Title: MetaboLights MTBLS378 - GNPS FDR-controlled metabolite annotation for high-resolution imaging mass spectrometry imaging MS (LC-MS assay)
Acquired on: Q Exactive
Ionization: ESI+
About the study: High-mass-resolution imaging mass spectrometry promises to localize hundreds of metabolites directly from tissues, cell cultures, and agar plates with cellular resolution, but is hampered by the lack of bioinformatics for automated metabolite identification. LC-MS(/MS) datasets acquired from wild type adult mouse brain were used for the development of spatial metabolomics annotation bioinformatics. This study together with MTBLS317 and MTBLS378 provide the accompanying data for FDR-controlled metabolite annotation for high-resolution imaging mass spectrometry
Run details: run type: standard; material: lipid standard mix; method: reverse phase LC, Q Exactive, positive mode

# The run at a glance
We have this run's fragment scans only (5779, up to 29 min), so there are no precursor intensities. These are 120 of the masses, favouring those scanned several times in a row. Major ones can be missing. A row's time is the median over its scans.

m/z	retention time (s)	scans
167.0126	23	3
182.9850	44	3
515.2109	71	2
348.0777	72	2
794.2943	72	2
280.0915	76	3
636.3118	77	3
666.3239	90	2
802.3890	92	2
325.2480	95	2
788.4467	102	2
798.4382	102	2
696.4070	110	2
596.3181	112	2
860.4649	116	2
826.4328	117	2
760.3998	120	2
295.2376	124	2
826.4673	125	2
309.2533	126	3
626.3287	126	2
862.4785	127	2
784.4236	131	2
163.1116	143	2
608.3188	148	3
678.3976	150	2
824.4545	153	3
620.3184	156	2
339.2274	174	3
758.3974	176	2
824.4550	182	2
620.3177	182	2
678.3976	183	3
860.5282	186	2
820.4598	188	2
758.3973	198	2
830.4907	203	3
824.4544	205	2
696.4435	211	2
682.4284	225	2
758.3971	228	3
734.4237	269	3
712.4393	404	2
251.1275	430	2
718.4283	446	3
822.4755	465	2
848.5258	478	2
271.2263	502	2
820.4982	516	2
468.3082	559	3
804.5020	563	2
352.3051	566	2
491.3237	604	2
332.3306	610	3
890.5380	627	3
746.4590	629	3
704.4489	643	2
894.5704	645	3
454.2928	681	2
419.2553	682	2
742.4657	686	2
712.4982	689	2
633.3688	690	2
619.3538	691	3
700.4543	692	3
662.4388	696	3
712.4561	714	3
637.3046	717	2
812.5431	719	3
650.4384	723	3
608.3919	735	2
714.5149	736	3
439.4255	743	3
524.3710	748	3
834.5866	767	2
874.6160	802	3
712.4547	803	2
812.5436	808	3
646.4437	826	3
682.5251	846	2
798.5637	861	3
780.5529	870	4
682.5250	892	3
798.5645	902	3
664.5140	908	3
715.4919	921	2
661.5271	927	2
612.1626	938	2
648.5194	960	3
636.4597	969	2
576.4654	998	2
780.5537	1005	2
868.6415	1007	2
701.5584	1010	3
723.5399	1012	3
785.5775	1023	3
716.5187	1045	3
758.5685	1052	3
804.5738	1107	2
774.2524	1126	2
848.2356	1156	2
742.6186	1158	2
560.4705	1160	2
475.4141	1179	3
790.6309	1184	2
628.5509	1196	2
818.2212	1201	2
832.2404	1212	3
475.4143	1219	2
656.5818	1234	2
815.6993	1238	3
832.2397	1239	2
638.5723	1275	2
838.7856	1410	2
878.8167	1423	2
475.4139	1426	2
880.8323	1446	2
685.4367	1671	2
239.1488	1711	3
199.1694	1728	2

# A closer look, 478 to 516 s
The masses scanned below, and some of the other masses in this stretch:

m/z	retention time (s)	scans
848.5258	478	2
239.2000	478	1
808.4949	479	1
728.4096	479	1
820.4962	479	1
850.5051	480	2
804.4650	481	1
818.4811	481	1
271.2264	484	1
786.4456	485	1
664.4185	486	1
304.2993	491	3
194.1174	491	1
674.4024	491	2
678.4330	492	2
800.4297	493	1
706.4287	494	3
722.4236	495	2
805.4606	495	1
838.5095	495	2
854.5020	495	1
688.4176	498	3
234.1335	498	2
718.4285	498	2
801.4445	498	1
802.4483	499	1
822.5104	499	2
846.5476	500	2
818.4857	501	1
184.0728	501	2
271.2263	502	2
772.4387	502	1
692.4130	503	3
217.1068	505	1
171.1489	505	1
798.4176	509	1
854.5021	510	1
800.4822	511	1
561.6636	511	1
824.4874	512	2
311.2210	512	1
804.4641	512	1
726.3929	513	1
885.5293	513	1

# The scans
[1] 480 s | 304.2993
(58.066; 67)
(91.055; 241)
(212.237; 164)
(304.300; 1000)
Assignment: [M]+ of C21H38N: Benzododecinium, CCCCCCCCCCCC[N+](C)(C)Cc1ccccc1, or an isomer much like it. Likely class: Benzene and substituted derivatives.
Peak assignments: 58.066 C3H8N+ | 91.055 C7H7+ | 304.300 precursor

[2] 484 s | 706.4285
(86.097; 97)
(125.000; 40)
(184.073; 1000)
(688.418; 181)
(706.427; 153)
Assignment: Best ion formula, uncertain: C35H65NO11P+.
Peak assignments: 86.097 C5H12N+ | 706.427 precursor

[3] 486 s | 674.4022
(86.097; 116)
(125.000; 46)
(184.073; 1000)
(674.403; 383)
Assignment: Likely formula C34H60NO10P ([M+H]+, ion C34H61NO10P+). Likely class: Glycerophospholipids.
Peak assignments: 86.097 C5H12N+ | 674.403 precursor

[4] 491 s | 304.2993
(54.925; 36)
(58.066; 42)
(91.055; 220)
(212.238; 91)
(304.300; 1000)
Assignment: [M]+ of C21H38N: Benzododecinium, CCCCCCCCCCCC[N+](C)(C)Cc1ccccc1, or an isomer much like it. Likely class: Benzene and substituted derivatives.
Peak assignments: 58.066 C3H8N+ | 91.055 C7H7+ | 212.238 C14H30N+ | 304.300 precursor

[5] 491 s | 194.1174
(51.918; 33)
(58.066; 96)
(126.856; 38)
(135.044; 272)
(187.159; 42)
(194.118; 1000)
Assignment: Likely formula C11H15NO2 ([M+H]+, ion C11H16NO2+).
Peak assignments: 58.066 C3H8N+ | 135.044 C8H7O2+ | 194.118 precursor
Possible structures for C11H15NO2 [M+H]+ (probability): 1,3-Benzodioxolylbutanamine, CCC(N)Cc1ccc2c(c1)OCO2 (0.10) | CNC(C)Cc1cccc(C(=O)O)c1 (in silico) (0.07) | 3-[[ethyl(methyl)amino]methyl]benzoic acid, CCN(C)Cc1cccc(C(=O)O)c1 (0.03) | other (0.80)

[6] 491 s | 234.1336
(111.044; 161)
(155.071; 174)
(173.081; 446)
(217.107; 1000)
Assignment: Ion formula C10H20NO5+; adduct and structure open.
Peak assignments: 111.044 C6H7O2+ | 155.071 C8H11O3+ | 173.081 C8H13O4+ | 217.107 C10H17O5+

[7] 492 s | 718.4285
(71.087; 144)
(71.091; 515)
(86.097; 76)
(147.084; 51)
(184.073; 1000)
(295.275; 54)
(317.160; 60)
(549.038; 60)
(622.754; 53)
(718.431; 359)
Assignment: Tentatively the lipid PC 28:4;O3 (C36H64NO11P, [M+H]+). A better scan would help confirm this.
Peak assignments: 71.087 C5H11+ | 86.097 C5H12N+ | 317.160 C15H25O7+ | 718.431 precursor

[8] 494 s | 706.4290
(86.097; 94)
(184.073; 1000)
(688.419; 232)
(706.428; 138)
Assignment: Best ion formula, uncertain: C35H65NO11P+.
Peak assignments: 86.097 C5H12N+ | 688.419 C35H63NO10P+ | 706.428 precursor

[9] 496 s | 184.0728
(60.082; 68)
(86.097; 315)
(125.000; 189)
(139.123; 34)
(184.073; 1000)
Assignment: Ion formula C5H15NO4P+; adduct and structure open.
Peak assignments: 60.082 C3H10N+ | 86.097 C5H12N+

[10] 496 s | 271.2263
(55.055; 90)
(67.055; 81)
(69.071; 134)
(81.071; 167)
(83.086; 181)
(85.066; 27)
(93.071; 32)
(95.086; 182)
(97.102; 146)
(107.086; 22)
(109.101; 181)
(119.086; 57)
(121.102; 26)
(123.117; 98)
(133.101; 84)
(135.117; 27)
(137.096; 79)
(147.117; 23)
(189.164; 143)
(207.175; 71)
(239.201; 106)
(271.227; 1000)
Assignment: Best ion formula, uncertain: C16H31O3+.
Peak assignments: 55.055 C4H7+ | 67.055 C5H7+ | 69.071 C5H9+ | 81.071 C6H9+ | 83.086 C6H11+ | 85.066 C5H9O+ | 93.071 C7H9+ | 95.086 C7H11+ | 97.102 C7H13+ | 107.086 C8H11+ | 109.101 C8H13+ | 119.086 C9H11+ | 121.102 C9H13+ | 123.117 C9H15+ | 133.101 C10H13+ | 135.117 C10H15+ | 137.096 C9H13O+ | 147.117 C11H15+ | 189.164 C14H21+ | 207.175 C14H23O+ | 239.201 C15H27O2+ | 271.227 precursor

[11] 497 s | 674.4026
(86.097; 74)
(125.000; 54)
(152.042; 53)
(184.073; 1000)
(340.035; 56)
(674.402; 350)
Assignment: Likely formula C34H60NO10P ([M+H]+, ion C34H61NO10P+). Likely class: Glycerophospholipids.
Peak assignments: 86.097 C5H12N+ | 674.402 precursor

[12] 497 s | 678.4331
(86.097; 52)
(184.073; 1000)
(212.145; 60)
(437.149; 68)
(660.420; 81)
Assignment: By mass alone: 86.097 C5H12N+. Ranked ion formulas (unconfirmed): C41H60NO7+, score 0.19.

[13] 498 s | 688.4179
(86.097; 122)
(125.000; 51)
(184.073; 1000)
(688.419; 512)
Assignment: Likely formula C35H62NO10P ([M+H]+, ion C35H63NO10P+).
Peak assignments: 86.097 C5H12N+ | 688.419 precursor

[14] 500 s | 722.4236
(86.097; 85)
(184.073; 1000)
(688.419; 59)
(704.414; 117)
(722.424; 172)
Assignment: Ranked ion formulas (unconfirmed): C35H65NO12P+, score 0.85. Top candidate: [M+H]+ of C35H64NO12P. If C35H65NO12P+: fragment formulas: 704.414 C35H63NO11P+, 86.097 C5H12N+.

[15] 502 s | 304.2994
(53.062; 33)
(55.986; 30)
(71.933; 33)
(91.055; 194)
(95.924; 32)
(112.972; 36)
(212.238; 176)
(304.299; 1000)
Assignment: Ion formula C21H38N+; adduct and structure open. Likely class: Benzene and substituted derivatives.
Peak assignments: 91.055 C7H7+ | 212.238 C14H30N+ | 304.299 precursor

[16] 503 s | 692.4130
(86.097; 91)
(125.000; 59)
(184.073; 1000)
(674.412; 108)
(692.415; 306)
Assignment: Likely formula C34H62NO11P ([M+H]+, ion C34H63NO11P+). Likely class: Glycerophospholipids.
Peak assignments: 86.097 C5H12N+ | 692.415 precursor

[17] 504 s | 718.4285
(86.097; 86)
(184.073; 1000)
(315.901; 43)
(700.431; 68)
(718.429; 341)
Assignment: By mass alone: 86.097 C5H12N+. Ranked ion formulas (unconfirmed): C36H65NO11P+, score 0.41.

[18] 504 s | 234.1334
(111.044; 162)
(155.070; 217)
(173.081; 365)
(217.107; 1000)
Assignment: Ion formula C10H20NO5+; adduct and structure open.
Peak assignments: 111.044 C6H7O2+ | 173.081 C8H13O4+ | 217.107 C10H17O5+

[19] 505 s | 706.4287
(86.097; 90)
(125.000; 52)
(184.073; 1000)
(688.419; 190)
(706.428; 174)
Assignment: Best ion formula, uncertain: C35H65NO11P+.
Peak assignments: 86.097 C5H12N+ | 688.419 C35H63NO10P+ | 706.428 precursor

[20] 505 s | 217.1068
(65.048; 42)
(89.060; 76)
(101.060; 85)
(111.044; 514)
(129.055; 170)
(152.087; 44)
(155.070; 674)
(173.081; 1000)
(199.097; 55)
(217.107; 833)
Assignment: [M+H]+ of C10H16O5; best candidate, uncertain: Lactone G (AA-DEG), O=C1CCCCC(=O)OCCOCCO1. A better scan would help confirm this.
Peak assignments: 89.060 C4H9O2+ | 101.060 C5H9O2+ | 111.044 C6H7O2+ | 129.055 C6H9O3+ | 155.070 C8H11O3+ | 173.081 C8H13O4+ | 199.097 C10H15O4+ | 217.107 precursor
Possible structures for C10H16O5 [M+H]+ (probability): Lactone G (AA-DEG), O=C1CCCCC(=O)OCCOCCO1 (0.58) | other (0.42)

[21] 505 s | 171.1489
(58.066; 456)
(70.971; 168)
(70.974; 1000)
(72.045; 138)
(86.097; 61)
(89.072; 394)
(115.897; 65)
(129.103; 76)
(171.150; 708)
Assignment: Likely formula C9H18N2O ([M+H]+, ion C9H19N2O+).

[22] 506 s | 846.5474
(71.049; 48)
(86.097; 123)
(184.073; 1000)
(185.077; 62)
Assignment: Tentatively the lipid PC 36:4;O4 (C44H80NO12P, [M+H]+).
Peak assignments: 71.049 C4H7O+ | 86.097 C5H12N+

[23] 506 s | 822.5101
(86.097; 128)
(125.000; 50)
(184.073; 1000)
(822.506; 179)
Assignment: Level 3: PC 40:12 | C48H72NO8P | [M+H]+. Only the total of carbons and double bonds is known.
Peak assignments: 86.097 C5H12N+ | 822.506 precursor

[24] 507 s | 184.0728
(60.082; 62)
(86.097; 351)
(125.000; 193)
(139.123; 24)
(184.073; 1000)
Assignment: Ion formula C5H15NO4P+; adduct and structure open.
Peak assignments: 60.082 C3H10N+ | 86.097 C5H12N+

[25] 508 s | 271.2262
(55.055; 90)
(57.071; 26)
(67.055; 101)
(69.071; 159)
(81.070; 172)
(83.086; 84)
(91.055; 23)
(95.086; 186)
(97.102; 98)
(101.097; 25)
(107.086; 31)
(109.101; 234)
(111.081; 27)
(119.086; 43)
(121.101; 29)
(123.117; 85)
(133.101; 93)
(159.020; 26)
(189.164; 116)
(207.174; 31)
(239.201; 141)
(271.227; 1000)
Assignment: Likely formula C16H30O3 ([M+H]+, ion C16H31O3+).
Peak assignments: 55.055 C4H7+ | 57.071 C4H9+ | 67.055 C5H7+ | 69.071 C5H9+ | 81.070 C6H9+ | 83.086 C6H11+ | 91.055 C7H7+ | 95.086 C7H11+ | 97.102 C7H13+ | 101.097 C6H13O+ | 107.086 C8H11+ | 109.101 C8H13+ | 111.081 C7H11O+ | 119.086 C9H11+ | 121.101 C9H13+ | 123.117 C9H15+ | 133.101 C10H13+ | 189.164 C14H21+ | 207.174 C14H23O+ | 239.201 C15H27O2+ | 271.227 precursor

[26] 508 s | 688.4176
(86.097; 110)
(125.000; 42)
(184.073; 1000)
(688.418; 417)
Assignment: Likely formula C35H62NO10P ([M+H]+, ion C35H63NO10P+).
Peak assignments: 86.097 C5H12N+ | 688.418 precursor

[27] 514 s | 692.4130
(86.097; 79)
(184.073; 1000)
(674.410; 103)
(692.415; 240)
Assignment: Likely formula C34H62NO11P ([M+H]+, ion C34H63NO11P+). Likely class: Glycerophospholipids.
Peak assignments: 86.097 C5H12N+ | 692.415 precursor

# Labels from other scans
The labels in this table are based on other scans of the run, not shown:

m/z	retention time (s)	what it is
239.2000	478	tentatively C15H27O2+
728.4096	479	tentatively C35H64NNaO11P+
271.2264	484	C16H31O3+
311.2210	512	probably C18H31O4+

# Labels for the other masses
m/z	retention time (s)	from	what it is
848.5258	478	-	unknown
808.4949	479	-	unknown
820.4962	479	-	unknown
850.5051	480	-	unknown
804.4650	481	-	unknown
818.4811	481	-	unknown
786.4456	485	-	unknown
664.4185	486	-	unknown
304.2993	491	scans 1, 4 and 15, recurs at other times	Benzododecinium or an isomer, C21H38N [M]+, usually a lab contaminant (perhaps background, or a peak's tail)
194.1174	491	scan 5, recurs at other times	probably C11H15NO2 [M+H]+ (perhaps background, or a peak's tail)
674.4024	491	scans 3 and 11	probably C34H60NO10P [M+H]+
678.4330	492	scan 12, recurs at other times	unknown (perhaps background, or a peak's tail)
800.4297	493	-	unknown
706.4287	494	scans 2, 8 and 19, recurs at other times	tentatively C35H65NO11P+ (perhaps background, or a peak's tail)
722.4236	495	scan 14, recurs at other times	unknown (perhaps background, or a peak's tail)
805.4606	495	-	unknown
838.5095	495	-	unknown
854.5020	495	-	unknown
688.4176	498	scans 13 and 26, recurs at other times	probably C35H62NO10P [M+H]+ (perhaps background, or a peak's tail)
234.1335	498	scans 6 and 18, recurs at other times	C10H20NO5+ (perhaps background, or a peak's tail)
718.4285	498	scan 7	tentatively PC 28:4;O3, C36H64NO11P [M+H]+
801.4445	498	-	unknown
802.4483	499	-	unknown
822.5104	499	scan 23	PC 40:12, C48H72NO8P [M+H]+
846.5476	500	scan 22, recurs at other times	tentatively PC 36:4;O4, C44H80NO12P [M+H]+ (perhaps background, or a peak's tail)
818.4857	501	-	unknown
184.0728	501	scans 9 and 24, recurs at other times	C5H15NO4P+ (perhaps background, or a peak's tail)
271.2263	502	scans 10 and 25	probably C16H30O3 [M+H]+
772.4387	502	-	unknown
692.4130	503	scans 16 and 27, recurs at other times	probably C34H62NO11P [M+H]+ (perhaps background, or a peak's tail)
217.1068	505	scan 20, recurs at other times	tentatively Lactone G (AA-DEG), C10H16O5 [M+H]+, usually a lab contaminant (perhaps background, or a peak's tail)
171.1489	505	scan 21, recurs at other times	probably C9H18N2O [M+H]+ (perhaps background, or a peak's tail)
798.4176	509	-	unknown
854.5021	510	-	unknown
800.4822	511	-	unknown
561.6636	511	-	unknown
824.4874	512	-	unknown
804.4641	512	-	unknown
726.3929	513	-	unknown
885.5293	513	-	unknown